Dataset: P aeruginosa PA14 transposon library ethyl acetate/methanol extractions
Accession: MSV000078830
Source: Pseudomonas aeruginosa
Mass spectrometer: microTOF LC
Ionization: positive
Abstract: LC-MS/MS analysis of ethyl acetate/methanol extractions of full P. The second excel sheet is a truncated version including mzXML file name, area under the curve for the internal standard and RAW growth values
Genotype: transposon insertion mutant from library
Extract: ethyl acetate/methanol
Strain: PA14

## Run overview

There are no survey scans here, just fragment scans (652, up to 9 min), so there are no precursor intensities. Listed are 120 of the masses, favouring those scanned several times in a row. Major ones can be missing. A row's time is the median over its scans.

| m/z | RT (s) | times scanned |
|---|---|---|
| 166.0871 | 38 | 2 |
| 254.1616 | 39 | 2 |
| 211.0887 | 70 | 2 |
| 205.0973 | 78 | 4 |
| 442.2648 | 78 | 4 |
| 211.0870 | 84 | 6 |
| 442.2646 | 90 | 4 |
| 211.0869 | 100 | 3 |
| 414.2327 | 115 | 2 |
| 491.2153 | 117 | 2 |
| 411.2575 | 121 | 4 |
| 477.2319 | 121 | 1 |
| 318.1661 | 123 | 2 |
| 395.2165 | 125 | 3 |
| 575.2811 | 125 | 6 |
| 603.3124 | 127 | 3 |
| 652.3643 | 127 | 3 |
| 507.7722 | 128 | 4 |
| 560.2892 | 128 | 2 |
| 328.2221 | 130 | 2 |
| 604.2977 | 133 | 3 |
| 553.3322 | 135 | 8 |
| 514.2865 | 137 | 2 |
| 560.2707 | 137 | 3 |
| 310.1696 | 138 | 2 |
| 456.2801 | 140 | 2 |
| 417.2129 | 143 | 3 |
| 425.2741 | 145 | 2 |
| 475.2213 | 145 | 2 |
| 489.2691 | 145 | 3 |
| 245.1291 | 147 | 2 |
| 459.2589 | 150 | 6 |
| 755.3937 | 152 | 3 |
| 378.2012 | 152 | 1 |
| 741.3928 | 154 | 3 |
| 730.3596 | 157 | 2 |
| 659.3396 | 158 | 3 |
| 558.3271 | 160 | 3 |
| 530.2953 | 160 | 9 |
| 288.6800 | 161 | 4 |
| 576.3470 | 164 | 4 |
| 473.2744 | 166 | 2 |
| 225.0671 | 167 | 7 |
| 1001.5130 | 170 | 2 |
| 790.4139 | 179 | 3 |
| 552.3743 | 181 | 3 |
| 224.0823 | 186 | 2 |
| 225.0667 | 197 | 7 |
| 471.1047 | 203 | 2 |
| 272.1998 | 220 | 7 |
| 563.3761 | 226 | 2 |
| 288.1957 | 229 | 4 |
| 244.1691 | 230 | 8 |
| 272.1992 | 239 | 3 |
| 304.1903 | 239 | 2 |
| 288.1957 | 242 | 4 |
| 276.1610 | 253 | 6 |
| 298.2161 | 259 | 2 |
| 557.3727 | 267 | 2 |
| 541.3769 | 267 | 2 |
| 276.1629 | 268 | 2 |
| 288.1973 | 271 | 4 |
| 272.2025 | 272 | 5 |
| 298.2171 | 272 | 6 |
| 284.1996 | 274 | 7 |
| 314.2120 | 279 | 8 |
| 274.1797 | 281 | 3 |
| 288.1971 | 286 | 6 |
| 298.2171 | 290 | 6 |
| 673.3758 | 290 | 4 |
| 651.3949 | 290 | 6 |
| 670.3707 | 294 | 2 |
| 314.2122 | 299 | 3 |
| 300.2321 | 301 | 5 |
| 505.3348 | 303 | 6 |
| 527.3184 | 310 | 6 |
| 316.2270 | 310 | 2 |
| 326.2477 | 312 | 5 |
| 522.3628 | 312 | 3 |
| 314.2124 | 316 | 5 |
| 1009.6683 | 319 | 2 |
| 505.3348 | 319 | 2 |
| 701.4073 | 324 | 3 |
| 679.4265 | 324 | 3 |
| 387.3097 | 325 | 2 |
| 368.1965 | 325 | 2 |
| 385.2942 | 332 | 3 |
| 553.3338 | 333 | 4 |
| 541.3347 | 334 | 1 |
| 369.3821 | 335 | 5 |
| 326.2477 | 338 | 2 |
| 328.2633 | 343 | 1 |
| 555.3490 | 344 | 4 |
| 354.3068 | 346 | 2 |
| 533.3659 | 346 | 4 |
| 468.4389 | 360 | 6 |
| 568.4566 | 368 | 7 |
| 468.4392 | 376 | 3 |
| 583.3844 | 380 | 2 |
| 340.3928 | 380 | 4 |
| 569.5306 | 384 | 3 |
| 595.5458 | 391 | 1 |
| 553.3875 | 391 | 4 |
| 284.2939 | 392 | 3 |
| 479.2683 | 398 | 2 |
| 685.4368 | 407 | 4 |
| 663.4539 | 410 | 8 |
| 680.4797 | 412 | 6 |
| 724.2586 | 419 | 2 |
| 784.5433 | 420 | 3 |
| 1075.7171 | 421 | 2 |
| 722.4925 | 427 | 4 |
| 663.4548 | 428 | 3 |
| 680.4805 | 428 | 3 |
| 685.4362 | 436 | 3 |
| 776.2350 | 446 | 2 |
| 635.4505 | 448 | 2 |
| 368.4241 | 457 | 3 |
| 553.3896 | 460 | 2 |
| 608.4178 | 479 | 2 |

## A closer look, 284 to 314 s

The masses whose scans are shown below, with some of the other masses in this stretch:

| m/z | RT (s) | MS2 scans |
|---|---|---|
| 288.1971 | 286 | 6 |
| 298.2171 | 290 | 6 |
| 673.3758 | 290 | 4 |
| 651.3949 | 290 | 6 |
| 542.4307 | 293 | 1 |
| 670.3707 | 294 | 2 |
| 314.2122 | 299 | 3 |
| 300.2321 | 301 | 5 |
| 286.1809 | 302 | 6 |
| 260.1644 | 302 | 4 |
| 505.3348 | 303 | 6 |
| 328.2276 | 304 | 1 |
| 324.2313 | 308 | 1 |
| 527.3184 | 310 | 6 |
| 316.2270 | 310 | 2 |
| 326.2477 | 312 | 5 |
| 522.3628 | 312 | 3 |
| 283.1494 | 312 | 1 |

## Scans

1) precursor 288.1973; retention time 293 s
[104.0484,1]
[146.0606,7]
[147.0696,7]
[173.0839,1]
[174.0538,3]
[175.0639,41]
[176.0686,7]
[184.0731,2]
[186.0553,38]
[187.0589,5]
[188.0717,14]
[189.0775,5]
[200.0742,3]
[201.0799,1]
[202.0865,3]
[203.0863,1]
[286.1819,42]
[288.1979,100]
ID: Probably not a sample metabolite as such: calcium adduct ion, CaC17H30N+. Confidence 0.56.

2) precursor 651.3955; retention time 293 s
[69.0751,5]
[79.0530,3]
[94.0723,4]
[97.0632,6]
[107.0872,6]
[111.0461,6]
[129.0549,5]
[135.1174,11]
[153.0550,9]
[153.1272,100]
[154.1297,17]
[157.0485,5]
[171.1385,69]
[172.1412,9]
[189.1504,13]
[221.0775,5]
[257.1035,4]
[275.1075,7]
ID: [M+H]+ of C32H58O13; a weak lead is Rha-Rha-C10-C10, CCCCCCCC(CC(=O)O)OC(=O)CC(CCCCCCC)OC1OC(C)C(O)C(O)C1OC1OC(C)C(O)C(O)C1O or something close to it. Confidence 0.60. Class: Fatty Acyls.
Annotated peaks: 97.0632: C6H9O+; 107.0872: C8H11+; 129.0549: C6H9O3+; 135.1174: C10H15+; 153.0550: C8H9O3+; 153.1272: C10H17O+; 157.0485: C7H9O4+; 171.1385: C10H19O2+; 189.1504: C10H21O3+; 275.1075: C19H15O2+

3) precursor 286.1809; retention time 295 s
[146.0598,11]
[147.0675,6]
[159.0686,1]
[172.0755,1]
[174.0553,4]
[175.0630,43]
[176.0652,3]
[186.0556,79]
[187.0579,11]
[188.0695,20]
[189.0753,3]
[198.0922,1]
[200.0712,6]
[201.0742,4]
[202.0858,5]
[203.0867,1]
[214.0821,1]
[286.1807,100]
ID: Probably not a sample metabolite as such: calcium adduct ion, CaC15H29NNa+. Confidence 0.79.

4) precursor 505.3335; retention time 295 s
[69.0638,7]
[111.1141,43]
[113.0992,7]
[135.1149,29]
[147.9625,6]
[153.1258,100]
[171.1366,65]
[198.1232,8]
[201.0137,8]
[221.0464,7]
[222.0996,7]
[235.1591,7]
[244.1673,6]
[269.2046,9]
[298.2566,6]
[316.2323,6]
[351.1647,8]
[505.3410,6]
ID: [M+H]+ of C26H48O9; probably Rha-C10-C10, CCCCCCCC(CC(=O)O)OC(=O)CC(CCCCCCC)OC1OC(C)C(O)C(O)C1O or a near isomer. Confidence 0.75. Class: Fatty Acyls.
Structure candidates for C26H48O9 [M+H]+, most likely first: Rha-C10-C10, CCCCCCCC(CC(=O)O)OC(=O)CC(CCCCCCC)OC1OC(C)C(O)C(O)C1O 0.44; something else 0.56
Annotated peaks: 153.1258: C10H17O+; 171.1366: C10H19O2+; 221.0464: C11H9O5+; 351.1647: C15H27O9+ (C11H22 lost); 505.3410: C26H49O9+ (precursor)

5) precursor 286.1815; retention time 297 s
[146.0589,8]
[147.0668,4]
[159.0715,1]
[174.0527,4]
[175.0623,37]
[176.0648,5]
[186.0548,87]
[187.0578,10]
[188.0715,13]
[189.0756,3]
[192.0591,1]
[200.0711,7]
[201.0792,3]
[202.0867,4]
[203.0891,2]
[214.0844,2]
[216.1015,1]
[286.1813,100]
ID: Probably not a sample metabolite as such: calcium adduct ion, CaC15H29NNa+. Confidence 0.79.

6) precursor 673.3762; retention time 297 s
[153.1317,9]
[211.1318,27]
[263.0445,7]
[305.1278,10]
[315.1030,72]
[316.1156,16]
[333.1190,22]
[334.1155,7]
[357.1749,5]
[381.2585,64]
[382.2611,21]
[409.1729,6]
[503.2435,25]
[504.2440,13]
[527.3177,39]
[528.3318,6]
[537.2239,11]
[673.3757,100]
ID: Appears at about the same time as scan 2, and together they fit one molecule, C32H58O13, as [M+H]+ there and [M+Na]+ here. [M+Na]+ of C32H58O13; a weak lead is Rha-Rha-C10-C10, CCCCCCCC(CC(=O)O)OC(=O)CC(CCCCCCC)OC1OC(C)C(O)C(O)C1OC1OC(C)C(O)C(O)C1O or something close to it. Confidence 0.62. Class: Fatty Acyls.
Annotated peaks: 357.1749: C14H29O10+; 381.2585: C20H38NaO5+; 409.1729: C17H29O11+; 527.3177: C26H48NaO9+ (C6H10O4 lost); 673.3757: C32H58NaO13+ (precursor)

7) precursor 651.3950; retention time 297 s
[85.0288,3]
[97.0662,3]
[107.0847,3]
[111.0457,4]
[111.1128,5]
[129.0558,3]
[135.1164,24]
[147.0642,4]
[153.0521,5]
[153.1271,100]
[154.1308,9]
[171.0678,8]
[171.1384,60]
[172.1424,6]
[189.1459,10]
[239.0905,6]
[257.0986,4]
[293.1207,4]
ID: [M+H]+ of C32H58O13; a weak lead is Rha-Rha-C10-C10, CCCCCCCC(CC(=O)O)OC(=O)CC(CCCCCCC)OC1OC(C)C(O)C(O)C1OC1OC(C)C(O)C(O)C1O or something close to it. Confidence 0.62. Class: Fatty Acyls.
Annotated peaks: 135.1164: C10H15+; 147.0642: C6H11O4+; 153.1271: C10H17O+; 171.1384: C10H19O2+; 239.0905: C12H15O5+; 257.0986: C19H13O+; 293.1207: C12H21O8+

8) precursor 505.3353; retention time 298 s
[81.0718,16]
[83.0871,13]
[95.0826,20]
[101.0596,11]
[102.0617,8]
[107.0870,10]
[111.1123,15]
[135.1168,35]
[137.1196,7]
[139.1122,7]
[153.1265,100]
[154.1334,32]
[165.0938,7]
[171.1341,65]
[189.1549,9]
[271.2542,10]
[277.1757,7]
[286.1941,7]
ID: [M+H]+ of C26H48O9; probably Rha-C10-C10, CCCCCCCC(CC(=O)O)OC(=O)CC(CCCCCCC)OC1OC(C)C(O)C(O)C1O or a near isomer. Confidence 0.74. Class: Fatty Acyls.
Annotated peaks: 83.0871: C6H11+; 101.0596: C5H9O2+; 107.0870: C8H11+; 135.1168: C10H15+; 139.1122: C9H15O+; 153.1265: C10H17O+

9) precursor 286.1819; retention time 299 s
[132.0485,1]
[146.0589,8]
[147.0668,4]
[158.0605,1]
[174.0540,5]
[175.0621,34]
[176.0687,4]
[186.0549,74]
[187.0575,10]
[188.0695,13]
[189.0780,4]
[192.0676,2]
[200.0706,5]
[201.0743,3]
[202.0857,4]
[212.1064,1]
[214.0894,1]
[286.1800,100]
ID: Probably not a sample metabolite as such: calcium adduct ion, CaC15H29NNa+. Confidence 0.79.

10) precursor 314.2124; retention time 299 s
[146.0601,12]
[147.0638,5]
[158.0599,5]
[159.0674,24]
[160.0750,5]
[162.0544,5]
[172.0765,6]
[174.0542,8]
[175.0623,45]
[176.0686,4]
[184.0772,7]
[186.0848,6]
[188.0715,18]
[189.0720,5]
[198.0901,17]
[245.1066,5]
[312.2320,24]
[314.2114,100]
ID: Ion formula probably C20H28NO2+. Confidence 0.74.
Structure candidates for C20H27NO2 [M+H]+, most likely first: 1-hydroxy-2-[(Z)-undec-4-enyl]quinolin-4-one, CCCCCCC=CCCCc1cc(=O)c2ccccc2n1O 0.07; 1-methoxy-3-methyl-2-[(E)-non-2-enyl]quinolin-4-one, CCCCCCC=CCc1c(C)c(=O)c2ccccc2n1OC 0.05; something else 0.88
Annotated peaks: 146.0601: C9H8NO+ (C11H20O lost); 158.0599: C10H8NO+ (C10H20O lost); 160.0750: C10H10NO+ (C10H18O lost); 162.0544: C9H8NO2+ (C11H20 lost); 172.0765: C11H10NO+ (C9H18O lost); 174.0542: C10H8NO2+ (C10H20 lost); 184.0772: C12H10NO+ (C8H18O lost); 188.0715: C11H10NO2+ (C9H18 lost); 198.0901: C13H12NO+ (C7H16O lost); 314.2114: C20H28NO2+ (precursor)

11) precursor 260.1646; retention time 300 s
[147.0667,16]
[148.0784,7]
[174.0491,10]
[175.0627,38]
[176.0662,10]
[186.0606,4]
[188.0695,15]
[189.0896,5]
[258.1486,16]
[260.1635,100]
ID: C16H22NO2+; most likely C16H21NO2 as [M+H]+. No structure assigned. Confidence 0.75.
Structure candidates for C16H21NO2 [M+H]+, most likely first: 2-heptyl-3-hydroxy-4(1H)-Quinolone, CCCCCCCc1nc2ccccc2c(O)c1O 0.25; something else 0.75
Annotated peaks: 188.0695: C11H10NO2+ (C5H12 lost); 189.0896: C12H13O2+ (C4H9N lost); 260.1635: C16H22NO2+ (precursor)

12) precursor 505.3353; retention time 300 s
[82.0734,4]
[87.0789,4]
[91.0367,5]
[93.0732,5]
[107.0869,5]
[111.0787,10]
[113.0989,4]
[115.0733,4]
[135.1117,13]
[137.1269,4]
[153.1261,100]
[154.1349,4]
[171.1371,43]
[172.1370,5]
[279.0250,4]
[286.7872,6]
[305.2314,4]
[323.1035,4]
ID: [M+H]+ of C26H48O9; probably Rha-C10-C10, CCCCCCCC(CC(=O)O)OC(=O)CC(CCCCCCC)OC1OC(C)C(O)C(O)C1O or a near isomer. Confidence 0.75. Class: Fatty Acyls.
Annotated peaks: 87.0789: C5H11O+; 107.0869: C8H11+; 111.0787: C7H11O+; 153.1261: C10H17O+; 171.1371: C10H19O2+; 305.2314: C16H33O5+

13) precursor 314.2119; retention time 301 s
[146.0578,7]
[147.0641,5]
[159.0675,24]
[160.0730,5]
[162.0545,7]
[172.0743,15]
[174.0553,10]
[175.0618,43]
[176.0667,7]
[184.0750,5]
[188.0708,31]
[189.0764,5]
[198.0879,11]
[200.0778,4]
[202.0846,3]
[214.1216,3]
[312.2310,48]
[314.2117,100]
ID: C20H28NO2+; most likely C20H27NO2 as [M+H]+. No structure assigned. Confidence 0.95. Class: Quinolines and derivatives.
Annotated peaks: 162.0545: C9H8NO2+ (C11H20 lost); 172.0743: C11H10NO+ (C9H18O lost); 174.0553: C10H8NO2+ (C10H20 lost); 184.0750: C12H10NO+ (C8H18O lost); 188.0708: C11H10NO2+ (C9H18 lost); 202.0846: C12H12NO2+ (C8H16 lost); 214.1216: C14H16NO+ (C6H12O lost); 314.2117: C20H28NO2+ (precursor)

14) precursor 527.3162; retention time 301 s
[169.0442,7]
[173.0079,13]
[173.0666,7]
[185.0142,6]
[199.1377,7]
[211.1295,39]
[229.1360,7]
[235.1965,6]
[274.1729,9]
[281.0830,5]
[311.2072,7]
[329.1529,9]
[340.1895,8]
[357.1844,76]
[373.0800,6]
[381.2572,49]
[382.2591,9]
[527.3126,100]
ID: [M+Na]+ of C26H48O9; a weak lead is Rha-C10-C10, CCCCCCCC(CC(=O)O)OC(=O)CC(CCCCCCC)OC1OC(C)C(O)C(O)C1O or something close to it. A better scan would help confirm this. Confidence 0.61.
Annotated peaks: 173.0079: C6H5O6+; 211.1295: C10H20NaO3+; 311.2072: C14H31O7+; 357.1844: C16H30NaO7+ (C10H18O2 lost); 381.2572: C20H38NaO5+ (C6H10O4 lost); 527.3126: C26H48NaO9+ (precursor)

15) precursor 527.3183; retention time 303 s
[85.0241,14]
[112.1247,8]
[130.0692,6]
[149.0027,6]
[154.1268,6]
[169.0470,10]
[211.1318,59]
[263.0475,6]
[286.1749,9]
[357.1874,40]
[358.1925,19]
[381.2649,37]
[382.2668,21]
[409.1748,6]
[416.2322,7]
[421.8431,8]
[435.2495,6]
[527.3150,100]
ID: [M+Na]+ of C26H48O9; a weak lead is Rha-C10-C10, CCCCCCCC(CC(=O)O)OC(=O)CC(CCCCCCC)OC1OC(C)C(O)C(O)C1O or something close to it. Confidence 0.60.
Annotated peaks: 85.0241: C2H6NaO2+; 169.0470: C6H10NaO4+; 527.3150: C26H48NaO9+ (precursor)

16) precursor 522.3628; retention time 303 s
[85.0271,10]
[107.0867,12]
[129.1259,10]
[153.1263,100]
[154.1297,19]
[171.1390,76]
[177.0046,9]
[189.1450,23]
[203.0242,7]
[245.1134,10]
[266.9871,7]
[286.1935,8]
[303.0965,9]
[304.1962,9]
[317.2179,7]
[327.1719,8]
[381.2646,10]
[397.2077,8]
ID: Appears at about the same time as scan 14, and together they fit one molecule, C26H48O9, as [M+Na]+ there and [M+NH4]+ here. [M+NH4]+ of C26H48O9; a weak lead is Rha-C10-C10, CCCCCCCC(CC(=O)O)OC(=O)CC(CCCCCCC)OC1OC(C)C(O)C(O)C1O or something close to it. Confidence 0.51.
Structure candidates for C26H48O9 [M+NH4]+, most likely first: Rha-C10-C10, CCCCCCCC(CC(=O)O)OC(=O)CC(CCCCCCC)OC1OC(C)C(O)C(O)C1O 0.36; CCCCCCCCCCCC(CC(=O)O)OC(=O)CC(CCC)OC1OC(C)C(O)C(O)C1O 0.24; something else 0.40
Annotated peaks: 85.0271: C4H5O2+; 107.0867: C8H11+; 129.1259: C8H17O+; 153.1263: C10H17O+; 171.1390: C10H19O2+; 177.0046: C5H5O7+

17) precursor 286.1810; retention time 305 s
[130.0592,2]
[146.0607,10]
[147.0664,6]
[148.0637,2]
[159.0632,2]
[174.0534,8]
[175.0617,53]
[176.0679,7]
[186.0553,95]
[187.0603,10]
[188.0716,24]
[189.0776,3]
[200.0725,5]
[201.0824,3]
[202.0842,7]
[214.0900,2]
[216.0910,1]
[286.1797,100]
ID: Probably not a sample metabolite as such: calcium adduct ion, CaC15H29NNa+. Confidence 0.79.

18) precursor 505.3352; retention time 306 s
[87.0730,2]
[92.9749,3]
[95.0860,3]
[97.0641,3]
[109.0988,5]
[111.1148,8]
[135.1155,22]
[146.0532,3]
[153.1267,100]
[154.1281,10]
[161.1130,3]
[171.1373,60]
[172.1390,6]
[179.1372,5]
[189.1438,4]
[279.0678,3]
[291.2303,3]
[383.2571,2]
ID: [M+H]+ of C26H48O9; probably Rha-C10-C10, CCCCCCCC(CC(=O)O)OC(=O)CC(CCCCCCC)OC1OC(C)C(O)C(O)C1O or a near isomer. Confidence 0.77. Class: Fatty Acyls.
Annotated peaks: 135.1155: C10H15+; 153.1267: C10H17O+; 171.1373: C10H19O2+

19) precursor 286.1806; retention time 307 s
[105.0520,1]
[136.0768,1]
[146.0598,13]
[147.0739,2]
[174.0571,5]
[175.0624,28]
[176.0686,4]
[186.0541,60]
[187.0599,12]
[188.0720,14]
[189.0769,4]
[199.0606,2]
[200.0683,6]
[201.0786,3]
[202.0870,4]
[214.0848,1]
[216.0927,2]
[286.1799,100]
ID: Probably not a sample metabolite as such: calcium adduct ion, CaC15H29NNa+. Confidence 0.79.

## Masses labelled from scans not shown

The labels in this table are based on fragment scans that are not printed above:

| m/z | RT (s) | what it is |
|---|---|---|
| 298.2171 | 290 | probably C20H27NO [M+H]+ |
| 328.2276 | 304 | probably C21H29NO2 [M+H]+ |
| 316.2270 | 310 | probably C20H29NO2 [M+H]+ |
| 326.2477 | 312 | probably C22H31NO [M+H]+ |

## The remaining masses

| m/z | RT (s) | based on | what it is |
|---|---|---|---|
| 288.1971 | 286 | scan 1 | probably a calcium adduct ion |
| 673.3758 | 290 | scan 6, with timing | probably [M+Na]+ of the molecule that gives 651.3949 (tentatively Rha-Rha-C10-C10 or an isomer) |
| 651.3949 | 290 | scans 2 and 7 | tentatively Rha-Rha-C10-C10 or an isomer, C32H58O13 [M+H]+ |
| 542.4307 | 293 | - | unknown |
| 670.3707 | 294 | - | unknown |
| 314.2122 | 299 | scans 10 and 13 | probably C20H27NO2 [M+H]+ |
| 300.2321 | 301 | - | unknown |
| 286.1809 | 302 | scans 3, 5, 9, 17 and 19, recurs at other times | probably a calcium adduct ion (perhaps background, or a peak's tail) |
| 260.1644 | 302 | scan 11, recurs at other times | probably C16H21NO2 [M+H]+ (perhaps background, or a peak's tail) |
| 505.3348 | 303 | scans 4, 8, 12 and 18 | likely Rha-C10-C10 or an isomer, C26H48O9 [M+H]+ |
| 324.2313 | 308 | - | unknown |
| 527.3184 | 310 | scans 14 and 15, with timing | probably [M+Na]+ of the molecule that gives 522.3628 (tentatively Rha-C10-C10 or an isomer) |
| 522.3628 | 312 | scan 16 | tentatively Rha-C10-C10 or an isomer, C26H48O9 [M+NH4]+ |
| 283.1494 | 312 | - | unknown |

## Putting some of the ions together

- At 290 s, 2 masses probably come from one molecule, tentatively Rha-Rha-C10-C10 or an isomer (C32H58O13): 651.3949 [M+H]+ and 673.3758 [M+Na]+.
- At 312 s, 2 masses probably come from one molecule, tentatively Rha-C10-C10 or an isomer (C26H48O9): 522.3628 [M+NH4]+ and 527.3184 [M+Na]+.